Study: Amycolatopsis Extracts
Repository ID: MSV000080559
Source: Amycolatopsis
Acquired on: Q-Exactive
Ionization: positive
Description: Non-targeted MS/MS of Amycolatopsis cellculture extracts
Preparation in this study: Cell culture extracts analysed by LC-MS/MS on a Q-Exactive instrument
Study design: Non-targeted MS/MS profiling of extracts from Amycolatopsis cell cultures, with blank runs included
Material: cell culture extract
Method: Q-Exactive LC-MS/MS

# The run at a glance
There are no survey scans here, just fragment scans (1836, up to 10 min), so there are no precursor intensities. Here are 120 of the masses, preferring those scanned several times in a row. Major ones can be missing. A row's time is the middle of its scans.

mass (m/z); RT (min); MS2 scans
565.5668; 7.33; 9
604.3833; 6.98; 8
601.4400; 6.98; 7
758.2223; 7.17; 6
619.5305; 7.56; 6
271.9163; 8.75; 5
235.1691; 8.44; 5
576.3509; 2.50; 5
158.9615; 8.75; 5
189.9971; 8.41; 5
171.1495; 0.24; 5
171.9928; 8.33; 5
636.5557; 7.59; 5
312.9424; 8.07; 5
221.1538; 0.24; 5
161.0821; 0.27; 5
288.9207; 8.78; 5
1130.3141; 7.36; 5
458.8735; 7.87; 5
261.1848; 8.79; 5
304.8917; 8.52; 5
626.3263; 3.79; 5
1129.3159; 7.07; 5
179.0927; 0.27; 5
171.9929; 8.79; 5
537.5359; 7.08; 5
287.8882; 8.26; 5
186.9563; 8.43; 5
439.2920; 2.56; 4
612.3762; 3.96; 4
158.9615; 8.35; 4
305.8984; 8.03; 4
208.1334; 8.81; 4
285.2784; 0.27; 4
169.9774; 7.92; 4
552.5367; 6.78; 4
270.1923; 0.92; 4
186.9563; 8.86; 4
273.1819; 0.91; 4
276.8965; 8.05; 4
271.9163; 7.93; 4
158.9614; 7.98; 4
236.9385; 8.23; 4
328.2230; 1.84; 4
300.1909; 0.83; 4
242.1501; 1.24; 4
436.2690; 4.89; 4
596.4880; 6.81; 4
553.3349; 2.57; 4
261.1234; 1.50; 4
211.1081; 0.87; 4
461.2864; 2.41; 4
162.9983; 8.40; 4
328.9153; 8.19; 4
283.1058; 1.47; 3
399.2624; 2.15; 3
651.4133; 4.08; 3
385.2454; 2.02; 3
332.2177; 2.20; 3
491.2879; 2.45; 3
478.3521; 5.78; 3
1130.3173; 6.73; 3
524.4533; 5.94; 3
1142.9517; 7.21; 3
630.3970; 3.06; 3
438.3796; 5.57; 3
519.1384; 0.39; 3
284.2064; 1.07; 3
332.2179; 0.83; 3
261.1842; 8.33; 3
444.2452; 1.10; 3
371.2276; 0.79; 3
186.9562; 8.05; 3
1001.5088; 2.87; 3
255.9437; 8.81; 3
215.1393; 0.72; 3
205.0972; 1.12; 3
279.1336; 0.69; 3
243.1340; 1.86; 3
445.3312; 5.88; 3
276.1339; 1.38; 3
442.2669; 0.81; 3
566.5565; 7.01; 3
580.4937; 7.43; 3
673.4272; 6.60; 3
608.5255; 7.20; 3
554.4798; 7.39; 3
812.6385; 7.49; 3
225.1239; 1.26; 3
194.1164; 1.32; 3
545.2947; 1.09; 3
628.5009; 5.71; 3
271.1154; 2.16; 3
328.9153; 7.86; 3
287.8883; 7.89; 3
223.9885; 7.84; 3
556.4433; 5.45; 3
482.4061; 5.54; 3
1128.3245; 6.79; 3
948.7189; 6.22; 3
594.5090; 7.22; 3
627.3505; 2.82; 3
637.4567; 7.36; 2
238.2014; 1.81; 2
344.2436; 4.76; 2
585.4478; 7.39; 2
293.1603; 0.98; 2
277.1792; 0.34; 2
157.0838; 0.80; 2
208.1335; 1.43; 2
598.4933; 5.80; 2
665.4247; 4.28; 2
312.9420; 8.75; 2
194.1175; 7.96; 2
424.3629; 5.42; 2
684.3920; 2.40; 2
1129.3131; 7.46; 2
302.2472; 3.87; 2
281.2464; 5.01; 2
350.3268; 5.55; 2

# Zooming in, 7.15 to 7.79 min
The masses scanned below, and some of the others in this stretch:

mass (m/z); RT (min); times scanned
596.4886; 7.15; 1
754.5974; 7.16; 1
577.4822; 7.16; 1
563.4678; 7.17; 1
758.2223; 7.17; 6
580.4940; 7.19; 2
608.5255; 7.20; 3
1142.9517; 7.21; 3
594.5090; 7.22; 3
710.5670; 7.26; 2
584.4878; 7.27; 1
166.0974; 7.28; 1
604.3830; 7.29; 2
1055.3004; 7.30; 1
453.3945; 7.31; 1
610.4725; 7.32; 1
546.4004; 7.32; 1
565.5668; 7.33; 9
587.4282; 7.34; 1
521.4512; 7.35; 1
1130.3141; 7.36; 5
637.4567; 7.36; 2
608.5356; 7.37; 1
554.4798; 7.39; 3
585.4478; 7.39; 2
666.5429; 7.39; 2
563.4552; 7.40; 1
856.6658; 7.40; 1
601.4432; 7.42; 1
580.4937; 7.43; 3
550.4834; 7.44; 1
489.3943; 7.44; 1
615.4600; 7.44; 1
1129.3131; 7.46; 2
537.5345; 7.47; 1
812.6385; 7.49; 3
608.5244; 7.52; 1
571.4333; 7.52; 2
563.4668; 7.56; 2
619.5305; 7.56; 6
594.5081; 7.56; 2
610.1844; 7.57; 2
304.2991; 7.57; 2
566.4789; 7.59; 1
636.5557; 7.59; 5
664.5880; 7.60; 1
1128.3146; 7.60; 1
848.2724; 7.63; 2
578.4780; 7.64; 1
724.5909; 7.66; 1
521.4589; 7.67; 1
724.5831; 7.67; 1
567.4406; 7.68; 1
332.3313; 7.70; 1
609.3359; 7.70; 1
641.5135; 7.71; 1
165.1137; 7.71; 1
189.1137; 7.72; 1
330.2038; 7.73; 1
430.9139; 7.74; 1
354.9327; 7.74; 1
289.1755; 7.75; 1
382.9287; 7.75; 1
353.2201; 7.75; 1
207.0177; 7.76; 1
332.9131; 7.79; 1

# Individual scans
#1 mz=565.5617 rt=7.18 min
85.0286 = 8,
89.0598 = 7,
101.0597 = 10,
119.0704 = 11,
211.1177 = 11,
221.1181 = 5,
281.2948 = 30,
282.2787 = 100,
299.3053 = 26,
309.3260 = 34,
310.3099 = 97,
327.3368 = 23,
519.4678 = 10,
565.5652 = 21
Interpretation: Low-mass fragments fit 119.0704 C5H11O3+, 101.0597 C5H9O2+, 89.0598 C4H9O2+, 85.0286 C4H5O2+. No confident formula. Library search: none.

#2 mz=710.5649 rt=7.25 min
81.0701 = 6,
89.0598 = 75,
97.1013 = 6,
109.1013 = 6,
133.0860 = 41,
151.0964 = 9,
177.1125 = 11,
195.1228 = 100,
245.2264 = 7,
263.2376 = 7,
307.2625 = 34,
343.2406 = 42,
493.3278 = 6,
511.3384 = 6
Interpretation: Low-mass fragments fit 133.0860 C6H13O3+, 109.1013 C8H13+, 97.1013 C7H13+, 89.0598 C4H9O2+, 81.0701 C6H9+. Often a marker: 133.0860 (polyethylene glycol unit), 89.0598 (polyethylene glycol unit); isomers are possible. No confident formula. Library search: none.

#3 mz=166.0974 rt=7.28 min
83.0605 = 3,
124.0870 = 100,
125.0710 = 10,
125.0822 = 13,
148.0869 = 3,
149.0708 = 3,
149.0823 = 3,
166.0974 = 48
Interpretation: Ion C8H12N3O+, likely [M+H]+ of C8H11N3O; structure open. Estimated probability 0.88.
Fragment ions: m/z 124.0870 C6H10N3+ (C2H2O lost); m/z 125.0710 C6H9N2O+ (C2H3N lost); m/z 166.0974 C8H12N3O+ (precursor)
Possible structures for C8H11N3O [M+H]+ (probability): N-(2,5-dimethylpyrimidin-4-yl)acetamide, CC(=O)Nc1nc(C)ncc1C (in silico): 0.09; CC(=O)Nc1cnc(C)nc1C (in silico): 0.04; CC(=O)Nc1nc(C)cnc1C (in silico): 0.04; other: 0.83

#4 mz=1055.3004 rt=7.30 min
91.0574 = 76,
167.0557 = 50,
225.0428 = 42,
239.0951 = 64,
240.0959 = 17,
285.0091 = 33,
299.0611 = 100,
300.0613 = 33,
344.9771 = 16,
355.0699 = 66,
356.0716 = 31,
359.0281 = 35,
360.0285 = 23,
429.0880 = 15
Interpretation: Reads as siloxane background ion. Estimated probability 0.95.

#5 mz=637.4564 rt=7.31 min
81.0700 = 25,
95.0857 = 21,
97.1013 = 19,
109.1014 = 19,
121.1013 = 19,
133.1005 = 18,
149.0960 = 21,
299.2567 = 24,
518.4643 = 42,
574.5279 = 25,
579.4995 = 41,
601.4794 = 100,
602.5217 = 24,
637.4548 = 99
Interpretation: Neutral losses: HCl to 601.4794. Low-mass fragments fit 133.1005 C10H13+, 121.1013 C9H13+, 109.1014 C8H13+, 97.1013 C7H13+, 95.0857 C7H11+, 81.0700 C6H9+. No confident formula. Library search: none.

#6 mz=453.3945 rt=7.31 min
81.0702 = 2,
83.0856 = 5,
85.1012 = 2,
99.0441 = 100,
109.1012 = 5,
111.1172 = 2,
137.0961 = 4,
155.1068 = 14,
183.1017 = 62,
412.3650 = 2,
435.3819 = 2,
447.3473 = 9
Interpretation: Ion formula probably C28H53O4+. Estimated probability 0.70.
Fragment ions: m/z 83.0856 C6H11+; m/z 99.0441 C5H7O2+; m/z 109.1012 C8H13+; m/z 137.0961 C9H13O+; m/z 155.1068 C9H15O2+; m/z 183.1017 C10H15O3+

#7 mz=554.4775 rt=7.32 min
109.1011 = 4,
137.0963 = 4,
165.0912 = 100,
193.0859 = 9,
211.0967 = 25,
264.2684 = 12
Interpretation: Composition C33H64NO5+; not identified further. Estimated probability 0.98.
Fragment ions: m/z 109.1011 C8H13+; m/z 137.0963 C9H13O+; m/z 165.0912 C10H13O2+; m/z 193.0859 C11H13O3+; m/z 211.0967 C11H15O4+; m/z 264.2684 C18H34N+

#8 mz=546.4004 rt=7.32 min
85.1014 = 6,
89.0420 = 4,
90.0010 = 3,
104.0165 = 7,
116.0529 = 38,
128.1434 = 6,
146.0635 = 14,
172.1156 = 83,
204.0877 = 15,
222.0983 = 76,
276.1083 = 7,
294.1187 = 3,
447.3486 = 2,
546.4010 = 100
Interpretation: Ranked ion formulas (unconfirmed): C30H60NO3S2+ 0.63. The first would be C30H59NO3S2 as [M+H]+. Under C30H60NO3S2+: fragment formulas: 276.1083 C12H22NO2S2+, 222.0983 C9H20NOS2+, 204.0877 C9H18NS2+, 172.1156 C9H18NS+, 146.0635 C6H12NOS+, 128.1434 C8H18N+, 116.0529 C5H10NS+, 104.0165 C3H6NOS+, 89.0420 C4H9S+, 85.1014 C6H13+. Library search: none.

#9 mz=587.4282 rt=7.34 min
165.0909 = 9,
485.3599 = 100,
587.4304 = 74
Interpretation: Ion formula probably C34H60NaO6+. Estimated probability 0.52.
Fragment ions: m/z 165.0909 C10H13O2+; m/z 485.3599 C29H50NaO4+; m/z 587.4304 C34H60NaO6+ (precursor)

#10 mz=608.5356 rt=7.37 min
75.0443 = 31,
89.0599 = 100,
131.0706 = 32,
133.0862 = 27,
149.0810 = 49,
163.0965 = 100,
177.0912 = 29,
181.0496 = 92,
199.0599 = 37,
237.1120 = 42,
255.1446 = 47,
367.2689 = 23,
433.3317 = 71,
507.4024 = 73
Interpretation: Low-mass fragments fit 133.0862 C6H13O3+, 131.0706 C6H11O3+, 89.0599 C4H9O2+, 75.0443 C3H7O2+. Often a marker: 133.0862 (polyethylene glycol unit), 89.0599 (polyethylene glycol unit); isomers are possible. No confident formula. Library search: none.

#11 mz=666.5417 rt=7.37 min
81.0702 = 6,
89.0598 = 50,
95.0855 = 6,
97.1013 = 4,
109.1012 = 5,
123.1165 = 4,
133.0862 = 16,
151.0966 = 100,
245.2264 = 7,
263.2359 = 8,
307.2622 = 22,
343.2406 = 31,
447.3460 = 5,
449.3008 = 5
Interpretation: Low-mass fragments fit 133.0862 C6H13O3+, 95.0855 C7H11+, 89.0598 C4H9O2+, 81.0702 C6H9+. Often a marker: 133.0862 (polyethylene glycol unit), 89.0598 (polyethylene glycol unit); isomers are possible. No confident formula. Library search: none.

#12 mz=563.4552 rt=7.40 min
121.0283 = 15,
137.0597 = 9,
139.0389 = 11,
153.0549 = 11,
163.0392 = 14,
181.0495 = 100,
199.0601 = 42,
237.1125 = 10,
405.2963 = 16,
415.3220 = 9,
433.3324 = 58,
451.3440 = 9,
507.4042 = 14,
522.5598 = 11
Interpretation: Low-mass fragments fit 153.0549 C8H9O3+, 139.0389 C7H7O3+. No confident formula. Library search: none.

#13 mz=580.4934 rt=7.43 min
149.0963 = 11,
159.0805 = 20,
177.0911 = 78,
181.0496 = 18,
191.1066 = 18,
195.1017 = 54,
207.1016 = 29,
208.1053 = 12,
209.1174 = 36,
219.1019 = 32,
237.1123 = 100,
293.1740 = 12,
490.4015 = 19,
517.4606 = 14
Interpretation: Ion formula probably C35H66NO5+. Estimated probability 0.65.
Fragment ions: m/z 149.0963 C10H13O+; m/z 159.0805 C11H11O+; m/z 177.0911 C11H13O2+; m/z 181.0496 C9H9O4+; m/z 191.1066 C12H15O2+; m/z 195.1017 C11H15O3+; m/z 207.1016 C12H15O3+; m/z 209.1174 C12H17O3+; m/z 219.1019 C13H15O3+; m/z 237.1123 C13H17O4+; m/z 293.1740 C17H25O4+; m/z 490.4015 C31H54O4+•; m/z 517.4606 C34H61O3+ (CH5NO2 lost)

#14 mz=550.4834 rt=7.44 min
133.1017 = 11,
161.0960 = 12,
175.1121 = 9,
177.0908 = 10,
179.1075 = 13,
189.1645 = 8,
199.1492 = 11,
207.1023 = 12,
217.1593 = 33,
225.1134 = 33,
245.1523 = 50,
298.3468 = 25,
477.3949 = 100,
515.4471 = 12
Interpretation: Composition C34H64NO4+; not identified further. Estimated probability 0.98.
Fragment ions: m/z 133.1017 C10H13+; m/z 161.0960 C11H13O+; m/z 175.1121 C12H15O+; m/z 177.0908 C11H13O2+; m/z 179.1075 C11H15O2+; m/z 189.1645 C14H21+; m/z 199.1492 C15H19+; m/z 207.1023 C12H15O3+; m/z 217.1593 C15H21O+; m/z 225.1134 C12H17O4+; m/z 298.3468 C20H44N+; m/z 477.3949 C30H53O4+ (C4H11N lost); m/z 515.4471 C34H59O3+ (H2O + NH3 lost)

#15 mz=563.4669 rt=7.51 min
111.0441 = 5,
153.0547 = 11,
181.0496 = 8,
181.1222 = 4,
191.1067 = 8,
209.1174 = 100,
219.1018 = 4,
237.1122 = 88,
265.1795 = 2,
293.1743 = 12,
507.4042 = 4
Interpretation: Composition C35H63O5+; not identified further. Estimated probability 0.98.
Fragment ions: m/z 111.0441 C6H7O2+; m/z 153.0547 C8H9O3+; m/z 181.0496 C9H9O4+; m/z 191.1067 C12H15O2+; m/z 209.1174 C12H17O3+; m/z 219.1018 C13H15O3+; m/z 237.1122 C13H17O4+; m/z 293.1743 C17H25O4+; m/z 507.4042 C31H55O5+ (C4H8 lost)

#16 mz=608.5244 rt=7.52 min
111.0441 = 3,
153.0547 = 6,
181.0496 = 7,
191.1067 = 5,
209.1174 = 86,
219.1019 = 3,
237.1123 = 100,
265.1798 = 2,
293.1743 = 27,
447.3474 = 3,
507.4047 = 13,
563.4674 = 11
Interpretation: Ion formula probably C37H70NO5+. Estimated probability 0.59.
Fragment ions: m/z 153.0547 C8H9O3+; m/z 181.0496 C9H9O4+; m/z 191.1067 C12H15O2+; m/z 209.1174 C12H17O3+; m/z 237.1123 C13H17O4+; m/z 293.1743 C17H25O4+; m/z 507.4047 C31H55O5+; m/z 563.4674 C35H63O5+ (C2H7N lost)

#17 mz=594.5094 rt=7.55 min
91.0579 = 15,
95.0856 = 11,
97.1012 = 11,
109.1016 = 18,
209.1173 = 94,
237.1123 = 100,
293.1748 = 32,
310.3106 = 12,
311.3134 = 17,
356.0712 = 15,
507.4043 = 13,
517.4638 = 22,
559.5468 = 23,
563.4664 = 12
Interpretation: Ion C36H68NO5+, likely [M+NH4]+ of C36H64O5; structure open. Estimated probability 0.96.
Fragment ions: m/z 95.0856 C7H11+; m/z 97.1012 C7H13+; m/z 109.1016 C8H13+; m/z 209.1173 C12H17O3+; m/z 237.1123 C13H17O4+; m/z 293.1748 C17H25O4+; m/z 310.3106 C20H40NO+; m/z 507.4043 C31H55O5+ (C5H13N lost); m/z 517.4638 C34H61O3+ (C2H7NO2 lost); m/z 563.4664 C35H63O5+ (CH5N lost)

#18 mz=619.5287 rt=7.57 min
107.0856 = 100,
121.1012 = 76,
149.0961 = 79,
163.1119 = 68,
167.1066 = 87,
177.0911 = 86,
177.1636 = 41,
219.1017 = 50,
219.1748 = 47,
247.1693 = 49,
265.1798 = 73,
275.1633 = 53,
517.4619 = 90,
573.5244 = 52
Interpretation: Ion formula probably C39H71O5+. Another ion of the same compound would help confirm this. Estimated probability 0.78.
Fragment ions: m/z 107.0856 C8H11+; m/z 121.1012 C9H13+; m/z 149.0961 C10H13O+; m/z 163.1119 C11H15O+; m/z 167.1066 C10H15O2+; m/z 177.0911 C11H13O2+; m/z 177.1636 C13H21+; m/z 219.1017 C13H15O3+; m/z 219.1748 C15H23O+; m/z 247.1693 C16H23O2+; m/z 265.1798 C16H25O3+; m/z 275.1633 C17H23O3+; m/z 517.4619 C34H61O3+; m/z 573.5244 C38H69O3+ (CH2O2 lost)

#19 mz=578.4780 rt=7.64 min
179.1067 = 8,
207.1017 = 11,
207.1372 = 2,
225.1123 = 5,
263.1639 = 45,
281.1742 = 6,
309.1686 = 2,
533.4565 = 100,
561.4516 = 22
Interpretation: Ion C35H64NO5+, likely [M+NH4]+ of C35H60O5; structure open. Estimated probability 0.82.
Fragment ions: m/z 179.1067 C11H15O2+; m/z 207.1017 C12H15O3+; m/z 225.1123 C12H17O4+; m/z 263.1639 C16H23O3+; m/z 281.1742 C16H25O4+; m/z 533.4565 C34H61O4+ (CH3NO lost); m/z 561.4516 C35H61O5+ (NH3 lost)

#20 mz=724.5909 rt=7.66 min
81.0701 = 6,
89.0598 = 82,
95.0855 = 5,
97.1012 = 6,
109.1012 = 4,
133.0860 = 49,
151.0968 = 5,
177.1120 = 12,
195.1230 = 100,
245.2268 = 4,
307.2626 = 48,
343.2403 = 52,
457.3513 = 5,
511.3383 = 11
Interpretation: Low-mass fragments fit 133.0860 C6H13O3+, 97.1012 C7H13+, 95.0855 C7H11+, 89.0598 C4H9O2+, 81.0701 C6H9+. Often a marker: 133.0860 (polyethylene glycol unit), 89.0598 (polyethylene glycol unit); isomers are possible. No confident formula. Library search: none.

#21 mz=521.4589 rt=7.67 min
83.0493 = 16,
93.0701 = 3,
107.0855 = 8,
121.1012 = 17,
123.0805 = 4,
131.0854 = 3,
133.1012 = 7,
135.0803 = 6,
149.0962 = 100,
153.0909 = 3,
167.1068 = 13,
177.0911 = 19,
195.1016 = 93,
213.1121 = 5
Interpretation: Ion formula probably C33H61O4+. Estimated probability 0.65.
Fragment ions: m/z 83.0493 C5H7O+; m/z 107.0855 C8H11+; m/z 121.1012 C9H13+; m/z 133.1012 C10H13+; m/z 135.0803 C9H11O+; m/z 149.0962 C10H13O+; m/z 167.1068 C10H15O2+; m/z 177.0911 C11H13O2+; m/z 195.1016 C11H15O3+; m/z 213.1121 C11H17O4+

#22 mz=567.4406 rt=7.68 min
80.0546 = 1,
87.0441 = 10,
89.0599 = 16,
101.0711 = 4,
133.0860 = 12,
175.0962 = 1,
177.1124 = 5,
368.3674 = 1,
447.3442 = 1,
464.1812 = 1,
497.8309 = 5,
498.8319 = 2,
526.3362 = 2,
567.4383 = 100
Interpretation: Low-mass fragments fit 133.0860 C6H13O3+, 101.0711 C4H9N2O+, 89.0599 C4H9O2+, 87.0441 C4H7O2+. Often a marker: 133.0860 (polyethylene glycol unit), 89.0599 (polyethylene glycol unit); isomers are possible. No confident formula. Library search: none.

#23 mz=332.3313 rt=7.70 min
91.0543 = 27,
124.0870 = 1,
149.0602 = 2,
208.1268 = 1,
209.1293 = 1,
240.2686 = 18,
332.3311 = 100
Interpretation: Composition C23H42N+; not identified further. Estimated probability 1.00. Likely class: Benzene and substituted derivatives.
Fragment ions: m/z 91.0543 C7H7+; m/z 240.2686 C16H34N+ (C7H8 lost); m/z 332.3311 C23H42N+ (precursor)

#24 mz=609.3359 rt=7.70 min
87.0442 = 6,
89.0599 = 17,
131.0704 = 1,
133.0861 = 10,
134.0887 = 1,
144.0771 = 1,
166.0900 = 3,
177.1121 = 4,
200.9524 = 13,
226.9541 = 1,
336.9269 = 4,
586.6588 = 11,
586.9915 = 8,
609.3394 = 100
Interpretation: Low-mass fragments fit 133.0861 C6H13O3+, 131.0704 C6H11O3+, 89.0599 C4H9O2+, 87.0442 C4H7O2+. Often a marker: 133.0861 (polyethylene glycol unit), 89.0599 (polyethylene glycol unit); isomers are possible. No confident formula. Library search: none.

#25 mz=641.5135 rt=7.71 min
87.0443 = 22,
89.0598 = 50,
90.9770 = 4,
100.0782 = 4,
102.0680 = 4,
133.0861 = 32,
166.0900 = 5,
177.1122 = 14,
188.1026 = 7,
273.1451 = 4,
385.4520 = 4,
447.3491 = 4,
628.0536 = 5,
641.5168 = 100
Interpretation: Low-mass fragments fit 133.0861 C6H13O3+, 89.0598 C4H9O2+, 87.0443 C4H7O2+. Often a marker: 133.0861 (polyethylene glycol unit), 89.0598 (polyethylene glycol unit); isomers are possible. No confident formula. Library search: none.

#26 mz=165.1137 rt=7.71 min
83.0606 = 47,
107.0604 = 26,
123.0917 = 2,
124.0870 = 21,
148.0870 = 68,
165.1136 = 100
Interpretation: Composition C8H13N4+; not identified further. Estimated probability 1.00.
Fragment ions: m/z 83.0606 C4H7N2+ (C4H6N2 lost); m/z 107.0604 C6H7N2+ (C2H6N2 lost); m/z 124.0870 C6H10N3+ (C2H3N lost); m/z 148.0870 C8H10N3+ (NH3 lost); m/z 165.1136 C8H13N4+ (precursor)

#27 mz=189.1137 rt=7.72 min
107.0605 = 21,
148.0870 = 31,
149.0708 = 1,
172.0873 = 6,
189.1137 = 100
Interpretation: Composition C10H13N4+; not identified further. Estimated probability 0.99.
Fragment ions: m/z 107.0605 C6H7N2+ (C4H6N2 lost); m/z 148.0870 C8H10N3+ (C2H3N lost); m/z 172.0873 C10H10N3+ (NH3 lost); m/z 189.1137 C10H13N4+ (precursor)

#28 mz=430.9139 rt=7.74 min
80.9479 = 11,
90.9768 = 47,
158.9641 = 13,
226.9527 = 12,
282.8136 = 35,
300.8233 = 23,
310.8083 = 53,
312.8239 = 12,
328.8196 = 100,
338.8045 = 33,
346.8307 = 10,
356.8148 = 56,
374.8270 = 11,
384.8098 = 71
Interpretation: Reads as salt cluster ion. Estimated probability 0.80.

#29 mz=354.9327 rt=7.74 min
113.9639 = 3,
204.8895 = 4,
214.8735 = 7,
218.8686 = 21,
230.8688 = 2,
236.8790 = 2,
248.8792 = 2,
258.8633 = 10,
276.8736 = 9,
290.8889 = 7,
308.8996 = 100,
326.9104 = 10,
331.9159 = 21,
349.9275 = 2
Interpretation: Reads as inorganic or metal-containing ion. Estimated probability 0.80.

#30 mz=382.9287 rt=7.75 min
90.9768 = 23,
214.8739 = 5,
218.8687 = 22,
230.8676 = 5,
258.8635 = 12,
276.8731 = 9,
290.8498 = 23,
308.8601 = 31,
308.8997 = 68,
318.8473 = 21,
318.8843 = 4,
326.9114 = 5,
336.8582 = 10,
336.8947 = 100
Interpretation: Reads as inorganic or metal-containing ion. Estimated probability 0.80.

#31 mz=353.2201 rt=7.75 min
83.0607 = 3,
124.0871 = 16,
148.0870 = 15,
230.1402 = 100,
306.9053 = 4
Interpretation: Low-mass fragments fit 148.0870 C8H10N3+, 124.0871 C6H10N3+. No confident formula. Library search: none.

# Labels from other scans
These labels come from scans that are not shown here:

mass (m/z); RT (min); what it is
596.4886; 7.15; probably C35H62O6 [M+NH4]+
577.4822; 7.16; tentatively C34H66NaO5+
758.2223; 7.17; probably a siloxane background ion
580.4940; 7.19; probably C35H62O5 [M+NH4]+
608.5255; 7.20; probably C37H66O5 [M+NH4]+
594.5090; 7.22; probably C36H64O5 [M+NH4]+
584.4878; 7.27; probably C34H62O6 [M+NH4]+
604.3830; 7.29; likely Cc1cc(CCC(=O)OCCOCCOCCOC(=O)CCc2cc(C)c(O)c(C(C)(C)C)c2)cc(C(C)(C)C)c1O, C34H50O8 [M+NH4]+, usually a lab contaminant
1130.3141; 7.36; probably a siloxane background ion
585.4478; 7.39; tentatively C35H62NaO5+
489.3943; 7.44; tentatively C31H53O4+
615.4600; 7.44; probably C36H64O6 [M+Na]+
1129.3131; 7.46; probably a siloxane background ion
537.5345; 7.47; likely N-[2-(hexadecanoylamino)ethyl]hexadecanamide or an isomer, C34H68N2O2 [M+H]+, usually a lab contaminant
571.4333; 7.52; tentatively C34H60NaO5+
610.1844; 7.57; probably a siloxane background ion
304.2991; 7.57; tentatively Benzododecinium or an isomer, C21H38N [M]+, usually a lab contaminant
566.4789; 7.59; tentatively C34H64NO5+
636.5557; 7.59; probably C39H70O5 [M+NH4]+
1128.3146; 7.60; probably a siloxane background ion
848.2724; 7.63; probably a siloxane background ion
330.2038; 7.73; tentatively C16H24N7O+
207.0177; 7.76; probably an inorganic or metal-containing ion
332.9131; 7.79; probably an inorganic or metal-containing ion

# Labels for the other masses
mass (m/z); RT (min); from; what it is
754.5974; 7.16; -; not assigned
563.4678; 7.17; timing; probably [M+H]+ of the molecule that gives 580.4940 (C35H62O5)
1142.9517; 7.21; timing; probably [2M+NH4]+ of the molecule that gives 580.4940 (C35H62O5)
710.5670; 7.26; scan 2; not assigned
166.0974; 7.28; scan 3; probably C8H11N3O [M+H]+
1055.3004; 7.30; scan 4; probably a siloxane background ion
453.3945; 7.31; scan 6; tentatively C28H53O4+
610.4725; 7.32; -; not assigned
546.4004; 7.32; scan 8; not assigned
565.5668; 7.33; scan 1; not assigned
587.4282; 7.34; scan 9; tentatively C34H60NaO6+
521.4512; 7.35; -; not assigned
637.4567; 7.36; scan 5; not assigned
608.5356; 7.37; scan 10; not assigned
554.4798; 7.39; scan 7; C33H64NO5+
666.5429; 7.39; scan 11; not assigned
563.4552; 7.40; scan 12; not assigned
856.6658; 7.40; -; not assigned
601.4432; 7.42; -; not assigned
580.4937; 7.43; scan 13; tentatively C35H66NO5+
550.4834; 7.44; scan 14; C34H64NO4+
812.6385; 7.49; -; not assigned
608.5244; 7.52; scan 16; tentatively C37H70NO5+
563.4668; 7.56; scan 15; C35H63O5+
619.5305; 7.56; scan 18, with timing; probably [M+H]+ of the molecule that gives 636.5557 (C39H70O5)
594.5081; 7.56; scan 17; probably C36H64O5 [M+NH4]+
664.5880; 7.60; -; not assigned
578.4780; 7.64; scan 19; probably C35H60O5 [M+NH4]+
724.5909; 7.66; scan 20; not assigned
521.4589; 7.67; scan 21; tentatively C33H61O4+
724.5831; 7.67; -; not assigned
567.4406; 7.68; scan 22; not assigned
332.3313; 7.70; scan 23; C23H42N+
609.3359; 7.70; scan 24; not assigned
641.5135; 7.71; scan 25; not assigned
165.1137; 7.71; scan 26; C8H13N4+
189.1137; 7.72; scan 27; C10H13N4+
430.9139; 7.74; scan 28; probably a salt cluster ion
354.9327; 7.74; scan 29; probably an inorganic or metal-containing ion
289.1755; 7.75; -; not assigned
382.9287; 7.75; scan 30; probably an inorganic or metal-containing ion
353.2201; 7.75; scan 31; not assigned

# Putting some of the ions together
- At 7.19 min, 3 masses probably come from one molecule, C35H62O5: 580.4940 [M+NH4]+, 563.4678 [M+H]+ and 1142.9517 [2M+NH4]+.
- At 7.59 min, 2 masses probably come from one molecule, C39H70O5: 636.5557 [M+NH4]+ and 619.5305 [M+H]+.